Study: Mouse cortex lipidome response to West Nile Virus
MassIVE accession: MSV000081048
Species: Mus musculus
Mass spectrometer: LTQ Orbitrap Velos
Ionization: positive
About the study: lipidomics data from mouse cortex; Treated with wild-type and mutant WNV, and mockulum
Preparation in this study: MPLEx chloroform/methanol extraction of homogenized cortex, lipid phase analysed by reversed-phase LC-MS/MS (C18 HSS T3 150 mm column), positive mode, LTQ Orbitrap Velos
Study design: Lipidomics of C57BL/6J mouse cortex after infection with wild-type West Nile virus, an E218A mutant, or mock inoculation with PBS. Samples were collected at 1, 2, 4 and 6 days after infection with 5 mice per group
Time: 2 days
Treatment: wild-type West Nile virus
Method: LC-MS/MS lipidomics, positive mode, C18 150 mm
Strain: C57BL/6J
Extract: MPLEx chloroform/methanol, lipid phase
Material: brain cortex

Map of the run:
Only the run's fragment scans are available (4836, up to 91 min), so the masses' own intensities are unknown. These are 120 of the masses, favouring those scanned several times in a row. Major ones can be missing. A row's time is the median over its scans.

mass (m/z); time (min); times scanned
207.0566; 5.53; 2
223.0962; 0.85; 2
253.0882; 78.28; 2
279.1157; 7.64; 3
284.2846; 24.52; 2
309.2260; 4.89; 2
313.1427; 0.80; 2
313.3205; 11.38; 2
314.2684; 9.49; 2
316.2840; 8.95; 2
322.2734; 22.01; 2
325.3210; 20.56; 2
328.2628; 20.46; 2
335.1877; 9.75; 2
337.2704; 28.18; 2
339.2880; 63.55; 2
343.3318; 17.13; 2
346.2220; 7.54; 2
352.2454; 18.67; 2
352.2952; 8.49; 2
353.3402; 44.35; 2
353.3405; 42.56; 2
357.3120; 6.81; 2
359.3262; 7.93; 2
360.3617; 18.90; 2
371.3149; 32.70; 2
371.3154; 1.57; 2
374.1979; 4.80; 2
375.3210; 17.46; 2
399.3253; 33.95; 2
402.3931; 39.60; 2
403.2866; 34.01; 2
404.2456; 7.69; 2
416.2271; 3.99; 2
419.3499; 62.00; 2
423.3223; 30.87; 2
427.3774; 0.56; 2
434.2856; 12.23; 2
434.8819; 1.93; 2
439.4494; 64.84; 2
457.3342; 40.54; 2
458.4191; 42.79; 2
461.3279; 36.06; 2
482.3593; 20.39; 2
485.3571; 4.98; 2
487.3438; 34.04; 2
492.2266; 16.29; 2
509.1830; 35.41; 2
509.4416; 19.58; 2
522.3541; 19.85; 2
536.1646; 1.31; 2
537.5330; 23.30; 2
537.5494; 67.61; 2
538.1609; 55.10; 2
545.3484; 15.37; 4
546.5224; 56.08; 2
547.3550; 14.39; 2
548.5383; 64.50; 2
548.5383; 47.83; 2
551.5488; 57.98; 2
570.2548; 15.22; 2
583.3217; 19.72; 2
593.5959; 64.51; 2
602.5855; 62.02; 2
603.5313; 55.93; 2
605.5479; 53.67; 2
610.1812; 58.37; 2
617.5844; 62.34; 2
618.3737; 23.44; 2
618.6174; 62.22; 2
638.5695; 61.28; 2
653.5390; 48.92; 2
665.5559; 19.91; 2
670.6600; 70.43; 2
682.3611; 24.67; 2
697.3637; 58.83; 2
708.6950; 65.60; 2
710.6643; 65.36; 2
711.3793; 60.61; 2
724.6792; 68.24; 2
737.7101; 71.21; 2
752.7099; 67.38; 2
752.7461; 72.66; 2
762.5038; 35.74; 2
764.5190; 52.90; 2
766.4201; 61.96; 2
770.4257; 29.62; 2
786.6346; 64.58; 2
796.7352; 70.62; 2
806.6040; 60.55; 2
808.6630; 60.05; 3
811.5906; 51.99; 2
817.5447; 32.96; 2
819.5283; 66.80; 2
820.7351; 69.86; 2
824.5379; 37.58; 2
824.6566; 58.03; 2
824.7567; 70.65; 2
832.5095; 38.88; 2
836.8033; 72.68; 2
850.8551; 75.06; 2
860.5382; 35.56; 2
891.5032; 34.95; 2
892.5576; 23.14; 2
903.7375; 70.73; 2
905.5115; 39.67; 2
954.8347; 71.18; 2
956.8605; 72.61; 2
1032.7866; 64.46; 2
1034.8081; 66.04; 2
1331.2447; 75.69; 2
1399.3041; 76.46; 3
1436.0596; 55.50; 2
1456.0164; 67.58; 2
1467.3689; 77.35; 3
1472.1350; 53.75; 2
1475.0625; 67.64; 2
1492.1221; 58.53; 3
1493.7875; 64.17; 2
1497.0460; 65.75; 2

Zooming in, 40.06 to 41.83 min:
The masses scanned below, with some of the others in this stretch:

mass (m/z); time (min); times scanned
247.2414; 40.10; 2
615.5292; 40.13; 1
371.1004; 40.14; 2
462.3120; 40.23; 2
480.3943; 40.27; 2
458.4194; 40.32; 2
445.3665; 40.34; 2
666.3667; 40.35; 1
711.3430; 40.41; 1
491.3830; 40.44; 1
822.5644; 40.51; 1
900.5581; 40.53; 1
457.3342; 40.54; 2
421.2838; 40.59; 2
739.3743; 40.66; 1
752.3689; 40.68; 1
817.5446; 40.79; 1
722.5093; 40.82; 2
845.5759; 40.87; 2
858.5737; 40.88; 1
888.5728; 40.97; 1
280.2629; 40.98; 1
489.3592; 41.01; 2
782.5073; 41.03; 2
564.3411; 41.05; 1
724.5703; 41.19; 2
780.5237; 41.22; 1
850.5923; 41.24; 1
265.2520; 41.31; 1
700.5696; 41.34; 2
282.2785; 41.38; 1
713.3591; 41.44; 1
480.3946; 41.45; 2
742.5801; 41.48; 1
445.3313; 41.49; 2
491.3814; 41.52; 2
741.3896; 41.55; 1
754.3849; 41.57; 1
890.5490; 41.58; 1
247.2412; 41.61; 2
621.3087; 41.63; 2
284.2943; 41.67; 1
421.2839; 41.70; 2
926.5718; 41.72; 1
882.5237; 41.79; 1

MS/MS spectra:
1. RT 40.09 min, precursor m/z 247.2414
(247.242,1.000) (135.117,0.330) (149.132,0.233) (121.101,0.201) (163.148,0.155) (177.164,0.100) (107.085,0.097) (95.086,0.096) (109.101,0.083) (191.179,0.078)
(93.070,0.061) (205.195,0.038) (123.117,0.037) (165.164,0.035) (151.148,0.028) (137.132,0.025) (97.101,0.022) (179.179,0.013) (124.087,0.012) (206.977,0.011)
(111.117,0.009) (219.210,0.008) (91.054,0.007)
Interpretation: Ion formula C18H31+; adduct and structure open. Estimated probability 1.00.
Peak assignments: m/z 247.242 C18H31+ precursor; m/z 205.195 C15H25+ (C3H6 lost); m/z 191.179 C14H23+ (C4H8 lost); m/z 177.164 C13H21+ (C5H10 lost); m/z 165.164 C12H21+ (C6H10 lost); m/z 163.148 C12H19+ (C6H12 lost); m/z 151.148 C11H19+ (C7H12 lost); m/z 149.132 C11H17+ (C7H14 lost); m/z 137.132 C10H17+; m/z 135.117 C10H15+; m/z 123.117 C9H15+; m/z 121.101 C9H13+; m/z 109.101 C8H13+; m/z 107.085 C8H11+; m/z 97.101 C7H13+; m/z 95.086 C7H11+; m/z 93.070 C7H9+

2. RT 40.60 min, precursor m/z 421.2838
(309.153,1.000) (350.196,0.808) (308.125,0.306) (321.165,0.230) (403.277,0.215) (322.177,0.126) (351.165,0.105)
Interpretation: Ion formula probably C27H37N2O2+.

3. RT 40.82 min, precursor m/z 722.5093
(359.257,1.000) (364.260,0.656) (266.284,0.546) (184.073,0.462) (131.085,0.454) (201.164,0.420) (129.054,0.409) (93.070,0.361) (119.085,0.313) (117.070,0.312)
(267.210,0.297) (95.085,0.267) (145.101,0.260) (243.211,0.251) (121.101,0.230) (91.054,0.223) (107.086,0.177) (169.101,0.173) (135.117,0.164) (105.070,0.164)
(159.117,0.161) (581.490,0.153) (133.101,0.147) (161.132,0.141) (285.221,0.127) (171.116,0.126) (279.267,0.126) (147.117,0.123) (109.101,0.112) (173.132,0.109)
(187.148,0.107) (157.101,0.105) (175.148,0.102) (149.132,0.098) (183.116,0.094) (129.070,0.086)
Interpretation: Ion formula C41H73NO7P+; adduct and structure open. Estimated probability 1.00. Class: Glycerophospholipids.
Peak assignments: m/z 364.260 C18H39NO4P+; m/z 359.257 C23H35O3+; m/z 285.221 C20H29O+; m/z 279.267 C19H35O+; m/z 267.210 C20H27+; m/z 266.284 C18H36N+; m/z 243.211 C18H27+; m/z 201.164 C15H21+; m/z 187.148 C14H19+; m/z 184.073 C5H15NO4P+; m/z 183.116 C14H15+; m/z 175.148 C13H19+; m/z 173.132 C13H17+; m/z 171.116 C13H15+; m/z 169.101 C13H13+; m/z 161.132 C12H17+; m/z 159.117 C12H15+; m/z 157.101 C12H13+; m/z 149.132 C11H17+; m/z 147.117 C11H15+; m/z 145.101 C11H13+; m/z 135.117 C10H15+; m/z 133.101 C10H13+; m/z 131.085 C10H11+; m/z 129.070 C10H9+; m/z 129.054 C6H9O3+; m/z 121.101 C9H13+; m/z 119.085 C9H11+; m/z 117.070 C9H9+; m/z 109.101 C8H13+; m/z 107.086 C8H11+; m/z 105.070 C8H9+; m/z 95.085 C7H11+; m/z 93.070 C7H9+; m/z 91.054 C7H7+

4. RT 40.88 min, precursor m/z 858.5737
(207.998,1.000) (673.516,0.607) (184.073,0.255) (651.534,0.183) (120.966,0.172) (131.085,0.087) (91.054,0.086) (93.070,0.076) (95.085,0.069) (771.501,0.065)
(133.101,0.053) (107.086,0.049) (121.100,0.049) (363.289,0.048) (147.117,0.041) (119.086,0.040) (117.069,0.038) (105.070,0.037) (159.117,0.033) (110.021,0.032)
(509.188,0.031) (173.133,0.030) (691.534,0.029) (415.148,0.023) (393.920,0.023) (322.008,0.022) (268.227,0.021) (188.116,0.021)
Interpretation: Fragments with one fitting formula: 133.101 C10H13+, 131.085 C10H11+, 95.085 C7H11+, 93.070 C7H9+, 91.054 C7H7+.

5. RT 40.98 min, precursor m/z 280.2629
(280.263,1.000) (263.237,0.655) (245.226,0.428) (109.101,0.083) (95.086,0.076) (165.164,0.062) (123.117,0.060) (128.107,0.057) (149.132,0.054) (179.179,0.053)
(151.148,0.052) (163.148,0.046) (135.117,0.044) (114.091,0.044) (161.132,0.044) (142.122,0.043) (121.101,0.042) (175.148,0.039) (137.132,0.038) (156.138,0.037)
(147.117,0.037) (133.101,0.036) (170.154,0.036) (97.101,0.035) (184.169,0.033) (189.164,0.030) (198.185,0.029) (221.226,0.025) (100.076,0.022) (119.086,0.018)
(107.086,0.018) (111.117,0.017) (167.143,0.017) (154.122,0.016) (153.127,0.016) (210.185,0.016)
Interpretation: Ion formula C18H34NO+; adduct and structure open. Estimated probability 1.00. Class: Fatty Acyls.
Peak assignments: m/z 280.263 C18H34NO+ precursor; m/z 263.237 C18H31O+ (NH3 lost); m/z 245.226 C18H29+ (H2O + NH3 lost); m/z 198.185 C12H24NO+ (C6H10 lost); m/z 184.169 C11H22NO+ (C7H12 lost); m/z 179.179 C13H23+; m/z 170.154 C10H20NO+; m/z 165.164 C12H21+; m/z 163.148 C12H19+; m/z 156.138 C9H18NO+; m/z 151.148 C11H19+; m/z 149.132 C11H17+; m/z 147.117 C11H15+; m/z 142.122 C8H16NO+; m/z 137.132 C10H17+; m/z 135.117 C10H15+; m/z 133.101 C10H13+; m/z 128.107 C7H14NO+; m/z 123.117 C9H15+; m/z 121.101 C9H13+; m/z 114.091 C6H12NO+; m/z 109.101 C8H13+; m/z 97.101 C7H13+; m/z 95.086 C7H11+

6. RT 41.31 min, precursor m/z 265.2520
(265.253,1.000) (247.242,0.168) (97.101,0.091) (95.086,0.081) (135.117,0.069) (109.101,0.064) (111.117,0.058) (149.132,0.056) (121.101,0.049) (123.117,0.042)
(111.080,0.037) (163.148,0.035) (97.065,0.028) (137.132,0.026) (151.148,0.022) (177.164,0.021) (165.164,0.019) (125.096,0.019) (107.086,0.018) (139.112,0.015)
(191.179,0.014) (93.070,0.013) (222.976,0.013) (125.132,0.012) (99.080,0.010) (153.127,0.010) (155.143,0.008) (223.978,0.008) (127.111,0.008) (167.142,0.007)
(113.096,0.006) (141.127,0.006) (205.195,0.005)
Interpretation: Ion formula C18H33O+; adduct and structure open. Estimated probability 1.00. Class: Fatty Acyls.
Peak assignments: m/z 265.253 C18H33O+ precursor; m/z 247.242 C18H31+ (H2O lost); m/z 191.179 C14H23+ (C4H10O lost); m/z 177.164 C13H21+ (C5H12O lost); m/z 167.142 C11H19O+ (C7H14 lost); m/z 165.164 C12H21+; m/z 163.148 C12H19+; m/z 155.143 C10H19O+; m/z 153.127 C10H17O+; m/z 151.148 C11H19+; m/z 149.132 C11H17+; m/z 139.112 C9H15O+; m/z 137.132 C10H17+; m/z 135.117 C10H15+; m/z 127.111 C8H15O+; m/z 125.132 C9H17+; m/z 125.096 C8H13O+; m/z 123.117 C9H15+; m/z 121.101 C9H13+; m/z 111.117 C8H15+; m/z 111.080 C7H11O+; m/z 109.101 C8H13+; m/z 107.086 C8H11+; m/z 99.080 C6H11O+; m/z 97.101 C7H13+; m/z 97.065 C6H9O+; m/z 95.086 C7H11+; m/z 93.070 C7H9+

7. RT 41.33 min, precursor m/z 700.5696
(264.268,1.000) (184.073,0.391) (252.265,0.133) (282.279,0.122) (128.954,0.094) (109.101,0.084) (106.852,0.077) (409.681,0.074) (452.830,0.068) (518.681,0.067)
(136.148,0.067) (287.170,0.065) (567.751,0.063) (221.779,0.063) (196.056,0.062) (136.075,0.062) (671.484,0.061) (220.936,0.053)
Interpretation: Lipid: HexCer 18:1;O2/16:0 (C40H77NO8, [M+H]+).
Peak assignments: m/z 282.279 C18H36NO+; m/z 264.268 C18H34N+; m/z 136.075 C8H10NO+; m/z 109.101 C8H13+

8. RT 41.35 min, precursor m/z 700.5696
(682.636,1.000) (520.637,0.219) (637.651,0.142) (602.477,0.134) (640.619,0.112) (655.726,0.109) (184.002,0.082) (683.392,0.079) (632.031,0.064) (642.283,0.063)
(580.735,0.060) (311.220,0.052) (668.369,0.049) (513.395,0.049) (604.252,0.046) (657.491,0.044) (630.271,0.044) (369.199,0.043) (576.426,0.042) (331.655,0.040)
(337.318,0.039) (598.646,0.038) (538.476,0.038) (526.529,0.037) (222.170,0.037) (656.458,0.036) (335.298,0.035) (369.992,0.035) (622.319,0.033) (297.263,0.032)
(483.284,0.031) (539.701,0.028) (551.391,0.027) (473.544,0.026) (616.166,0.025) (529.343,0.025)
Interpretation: Ion formula probably C40H78NO8+. Much of the strong signal is not assigned to this ion.

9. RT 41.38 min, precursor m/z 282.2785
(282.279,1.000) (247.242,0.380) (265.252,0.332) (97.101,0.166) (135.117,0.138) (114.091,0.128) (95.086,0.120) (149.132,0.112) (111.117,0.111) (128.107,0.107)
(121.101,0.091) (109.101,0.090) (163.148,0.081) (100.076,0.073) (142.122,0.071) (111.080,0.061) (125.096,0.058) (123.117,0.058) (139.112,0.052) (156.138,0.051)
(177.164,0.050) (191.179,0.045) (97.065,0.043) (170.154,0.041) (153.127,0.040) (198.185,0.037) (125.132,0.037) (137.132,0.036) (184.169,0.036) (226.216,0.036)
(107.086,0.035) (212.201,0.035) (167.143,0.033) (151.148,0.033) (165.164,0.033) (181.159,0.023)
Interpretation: Tentatively the lipid FA 18:1 amide (C18H35NO, [M+H]+). Estimated probability 0.53.
Peak assignments: m/z 282.279 C18H36NO+ precursor; m/z 265.252 C18H33O+ (NH3 lost); m/z 247.242 C18H31+ (H2O + NH3 lost); m/z 226.216 C14H28NO+ (C4H8 lost); m/z 212.201 C13H26NO+ (C5H10 lost); m/z 198.185 C12H24NO+ (C6H12 lost); m/z 184.169 C11H22NO+ (C7H14 lost); m/z 181.159 C12H21O+; m/z 170.154 C10H20NO+; m/z 167.143 C11H19O+; m/z 165.164 C12H21+; m/z 156.138 C9H18NO+; m/z 153.127 C10H17O+; m/z 151.148 C11H19+; m/z 149.132 C11H17+; m/z 142.122 C8H16NO+; m/z 139.112 C9H15O+; m/z 137.132 C10H17+; m/z 135.117 C10H15+; m/z 128.107 C7H14NO+; m/z 125.132 C9H17+; m/z 125.096 C8H13O+; m/z 123.117 C9H15+; m/z 121.101 C9H13+; m/z 114.091 C6H12NO+; m/z 111.117 C8H15+; m/z 111.080 C7H11O+; m/z 109.101 C8H13+; m/z 107.086 C8H11+; m/z 100.076 C5H10NO+; m/z 97.101 C7H13+; m/z 97.065 C6H9O+; m/z 95.086 C7H11+

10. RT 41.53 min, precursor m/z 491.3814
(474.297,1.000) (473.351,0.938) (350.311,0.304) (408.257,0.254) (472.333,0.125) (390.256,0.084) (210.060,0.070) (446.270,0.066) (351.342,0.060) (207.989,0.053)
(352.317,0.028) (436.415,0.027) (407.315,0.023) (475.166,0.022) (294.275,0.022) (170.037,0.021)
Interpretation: Ion formula probably C29H51N2O4+. A better scan would help confirm this.

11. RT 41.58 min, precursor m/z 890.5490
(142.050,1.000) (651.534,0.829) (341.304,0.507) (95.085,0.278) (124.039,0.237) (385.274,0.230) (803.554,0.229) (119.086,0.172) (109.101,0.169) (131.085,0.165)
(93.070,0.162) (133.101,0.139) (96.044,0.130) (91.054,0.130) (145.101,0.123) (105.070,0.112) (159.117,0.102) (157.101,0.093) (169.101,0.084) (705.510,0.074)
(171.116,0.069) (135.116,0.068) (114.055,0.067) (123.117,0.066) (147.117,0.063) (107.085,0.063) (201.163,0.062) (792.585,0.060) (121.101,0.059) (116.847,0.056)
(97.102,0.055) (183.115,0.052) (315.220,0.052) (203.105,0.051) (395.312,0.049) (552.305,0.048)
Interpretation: Fragments with one fitting formula: 171.116 C13H15+, 169.101 C13H13+, 159.117 C12H15+, 157.101 C12H13+, 147.117 C11H15+, 145.101 C11H13+, 142.050 C6H8NO3+, 133.101 C10H13+, 131.085 C10H11+, 123.117 C9H15+, 121.101 C9H13+, 119.086 C9H11+, 114.055 C5H8NO2+, 109.101 C8H13+, 107.085 C8H11+, 105.070 C8H9+, 96.044 C5H6NO+, 95.085 C7H11+, 93.070 C7H9+, 91.054 C7H7+.

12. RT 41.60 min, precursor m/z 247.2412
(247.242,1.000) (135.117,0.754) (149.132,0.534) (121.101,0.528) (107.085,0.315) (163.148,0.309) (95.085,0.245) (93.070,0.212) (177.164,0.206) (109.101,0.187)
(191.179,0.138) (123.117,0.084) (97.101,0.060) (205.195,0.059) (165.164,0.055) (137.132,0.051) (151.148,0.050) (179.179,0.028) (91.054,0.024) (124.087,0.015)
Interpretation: Ion formula C18H31+; adduct and structure open. Estimated probability 1.00.
Peak assignments: m/z 247.242 C18H31+ precursor; m/z 205.195 C15H25+ (C3H6 lost); m/z 191.179 C14H23+ (C4H8 lost); m/z 177.164 C13H21+ (C5H10 lost); m/z 165.164 C12H21+ (C6H10 lost); m/z 163.148 C12H19+ (C6H12 lost); m/z 151.148 C11H19+ (C7H12 lost); m/z 149.132 C11H17+ (C7H14 lost); m/z 137.132 C10H17+; m/z 135.117 C10H15+; m/z 123.117 C9H15+; m/z 121.101 C9H13+; m/z 109.101 C8H13+; m/z 107.085 C8H11+; m/z 97.101 C7H13+; m/z 95.085 C7H11+; m/z 93.070 C7H9+

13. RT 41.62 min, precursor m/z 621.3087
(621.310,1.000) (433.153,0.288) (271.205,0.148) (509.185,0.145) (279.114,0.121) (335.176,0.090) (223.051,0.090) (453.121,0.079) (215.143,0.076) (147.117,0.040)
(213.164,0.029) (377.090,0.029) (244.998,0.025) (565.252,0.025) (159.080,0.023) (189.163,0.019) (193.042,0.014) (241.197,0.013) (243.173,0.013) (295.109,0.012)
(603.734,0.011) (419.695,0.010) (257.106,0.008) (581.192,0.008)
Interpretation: Likely formula C33H50O7P2 ([M+H]+, ion C33H51O7P2+). Estimated probability 0.95. Class: Benzene and substituted derivatives.
Peak assignments: m/z 621.310 C33H51O7P2+ precursor; m/z 509.185 C25H35O7P2+; m/z 453.121 C21H27O7P2+; m/z 433.153 C19H31O7P2+; m/z 377.090 C15H23O7P2+; m/z 295.109 C15H20O4P+; m/z 279.114 C15H20O3P+; m/z 271.205 C19H27O+; m/z 244.998 C5H11O7P2+; m/z 243.173 C17H23O+; m/z 223.051 C11H12O3P+; m/z 215.143 C15H19O+; m/z 213.164 C16H21+; m/z 189.163 C14H21+; m/z 159.080 C11H11O+; m/z 147.117 C11H15+

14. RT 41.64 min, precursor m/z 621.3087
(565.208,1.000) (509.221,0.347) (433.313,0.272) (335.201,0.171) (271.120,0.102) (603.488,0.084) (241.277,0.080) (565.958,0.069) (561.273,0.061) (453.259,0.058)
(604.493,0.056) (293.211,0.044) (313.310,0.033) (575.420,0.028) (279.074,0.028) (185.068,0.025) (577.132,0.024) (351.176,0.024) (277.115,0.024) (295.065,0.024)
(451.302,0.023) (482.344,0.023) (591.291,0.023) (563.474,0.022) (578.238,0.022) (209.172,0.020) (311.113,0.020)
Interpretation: Ion formula C33H51O7P2+; adduct and structure open. A better scan would help confirm this.

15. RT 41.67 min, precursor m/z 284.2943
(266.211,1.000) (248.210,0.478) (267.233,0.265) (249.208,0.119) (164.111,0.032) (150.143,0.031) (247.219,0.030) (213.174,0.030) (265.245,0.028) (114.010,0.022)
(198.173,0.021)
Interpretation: Ion formula probably C18H38NO+. Much of the strong signal is not assigned to this ion.

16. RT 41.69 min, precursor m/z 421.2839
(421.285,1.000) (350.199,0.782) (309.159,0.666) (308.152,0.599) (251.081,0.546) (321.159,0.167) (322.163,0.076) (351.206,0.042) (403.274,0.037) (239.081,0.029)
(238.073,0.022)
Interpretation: Likely formula C27H36N2O2 ([M+H]+, ion C27H37N2O2+). Estimated probability 1.00. Class: Anthracenes.
Candidates for C27H36N2O2 [M+H]+, with the chance of each: 14% CCCCCCCCNc1ccc(NCCCCC)c2c1C(=O)c1ccccc1C2=O (in silico); 6% 1-(2-ethylhexylamino)-4-(pentylamino)anthracene-9,10-dione, CCCCCNc1ccc(NCC(CC)CCCC)c2c1C(=O)c1ccccc1C2=O; 4% CCCCC(CC)CNc1ccc(NCCC(C)C)c2c1C(=O)c1ccccc1C2=O; 76% something else
Peak assignments: m/z 421.285 C27H37N2O2+ precursor; m/z 403.274 C27H35N2O+ (H2O lost); m/z 351.206 C22H27N2O2+ (C5H10 lost); m/z 350.199 C22H26N2O2+•; m/z 321.159 C20H21N2O2+; m/z 309.159 C19H21N2O2+; m/z 308.152 C19H20N2O2+•; m/z 251.081 C15H11N2O2+

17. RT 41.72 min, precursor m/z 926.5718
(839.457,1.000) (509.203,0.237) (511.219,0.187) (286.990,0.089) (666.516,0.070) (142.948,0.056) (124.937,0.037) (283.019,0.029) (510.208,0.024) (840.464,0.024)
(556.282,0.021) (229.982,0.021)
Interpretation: Ion formula probably C49H85NO13P+. Another ion of the same compound would help confirm this.

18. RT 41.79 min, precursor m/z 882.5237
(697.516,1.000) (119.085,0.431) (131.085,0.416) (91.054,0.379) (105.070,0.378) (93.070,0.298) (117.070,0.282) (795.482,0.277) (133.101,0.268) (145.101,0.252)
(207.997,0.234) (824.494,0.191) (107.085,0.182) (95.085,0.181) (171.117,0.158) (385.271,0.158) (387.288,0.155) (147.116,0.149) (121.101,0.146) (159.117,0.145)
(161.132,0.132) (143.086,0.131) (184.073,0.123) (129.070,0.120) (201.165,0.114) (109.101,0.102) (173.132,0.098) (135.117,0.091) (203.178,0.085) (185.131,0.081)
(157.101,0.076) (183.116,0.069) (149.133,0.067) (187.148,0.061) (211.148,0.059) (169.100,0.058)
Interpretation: [M+H]+ of PS 44:11, C50H76NO10P (rule-based lipid annotation).
Peak assignments: m/z 387.288 C25H39O3+; m/z 385.271 C18H42O6P+; m/z 211.148 C16H19+; m/z 201.165 C15H21+; m/z 187.148 C14H19+; m/z 185.131 C14H17+; m/z 183.116 C14H15+; m/z 173.132 C13H17+; m/z 171.117 C13H15+; m/z 169.100 C13H13+; m/z 161.132 C12H17+; m/z 159.117 C12H15+; m/z 157.101 C12H13+; m/z 149.133 C11H17+; m/z 147.116 C11H15+; m/z 145.101 C11H13+; m/z 143.086 C11H11+; m/z 135.117 C10H15+; m/z 133.101 C10H13+; m/z 131.085 C10H11+; m/z 129.070 C10H9+; m/z 121.101 C9H13+; m/z 119.085 C9H11+; m/z 117.070 C9H9+; m/z 109.101 C8H13+; m/z 107.085 C8H11+; m/z 105.070 C8H9+; m/z 95.085 C7H11+; m/z 93.070 C7H9+; m/z 91.054 C7H7+

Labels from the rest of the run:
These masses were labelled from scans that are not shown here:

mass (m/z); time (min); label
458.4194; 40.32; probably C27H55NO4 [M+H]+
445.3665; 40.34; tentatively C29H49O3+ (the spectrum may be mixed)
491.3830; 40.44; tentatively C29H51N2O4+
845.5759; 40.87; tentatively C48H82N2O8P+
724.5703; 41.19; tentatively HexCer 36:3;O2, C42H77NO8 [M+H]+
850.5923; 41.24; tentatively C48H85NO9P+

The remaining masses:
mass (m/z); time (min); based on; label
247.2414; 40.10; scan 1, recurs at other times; C18H31+ (perhaps background, or a peak's tail)
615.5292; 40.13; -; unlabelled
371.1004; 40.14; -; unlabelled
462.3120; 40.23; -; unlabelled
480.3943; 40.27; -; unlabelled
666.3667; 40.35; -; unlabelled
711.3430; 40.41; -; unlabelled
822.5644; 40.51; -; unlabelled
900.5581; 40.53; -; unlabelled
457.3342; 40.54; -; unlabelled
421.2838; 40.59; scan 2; tentatively C27H37N2O2+
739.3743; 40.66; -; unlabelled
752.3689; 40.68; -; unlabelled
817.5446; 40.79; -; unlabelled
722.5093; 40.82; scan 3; C41H73NO7P+
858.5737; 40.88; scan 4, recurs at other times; unlabelled (perhaps background, or a peak's tail)
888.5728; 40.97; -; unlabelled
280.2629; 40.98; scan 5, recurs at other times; C18H34NO+ (perhaps background, or a peak's tail)
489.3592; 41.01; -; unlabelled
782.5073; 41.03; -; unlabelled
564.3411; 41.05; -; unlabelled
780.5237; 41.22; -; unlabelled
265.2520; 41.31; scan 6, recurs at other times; C18H33O+ (perhaps background, or a peak's tail)
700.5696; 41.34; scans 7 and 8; HexCer 18:1;O2/16:0, C40H77NO8 [M+H]+
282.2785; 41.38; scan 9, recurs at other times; tentatively FA 18:1 amide, C18H35NO [M+H]+, usually a lab contaminant (perhaps background, or a peak's tail)
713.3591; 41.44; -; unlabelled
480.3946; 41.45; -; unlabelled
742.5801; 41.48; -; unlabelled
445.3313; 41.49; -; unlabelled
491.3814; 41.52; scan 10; tentatively C29H51N2O4+
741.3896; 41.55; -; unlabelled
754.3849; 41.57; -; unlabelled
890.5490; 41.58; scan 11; unlabelled
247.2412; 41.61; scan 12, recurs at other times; C18H31+ (perhaps background, or a peak's tail)
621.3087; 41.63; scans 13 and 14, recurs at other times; probably C33H50O7P2 [M+H]+ (perhaps background, or a peak's tail)
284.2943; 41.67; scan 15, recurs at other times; tentatively C18H38NO+ (the spectrum may be mixed) (perhaps background, or a peak's tail)
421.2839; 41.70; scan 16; probably C27H36N2O2 [M+H]+
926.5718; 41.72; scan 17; tentatively C49H85NO13P+
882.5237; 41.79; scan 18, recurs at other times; PS 44:11, C50H76NO10P [M+H]+ (perhaps background, or a peak's tail)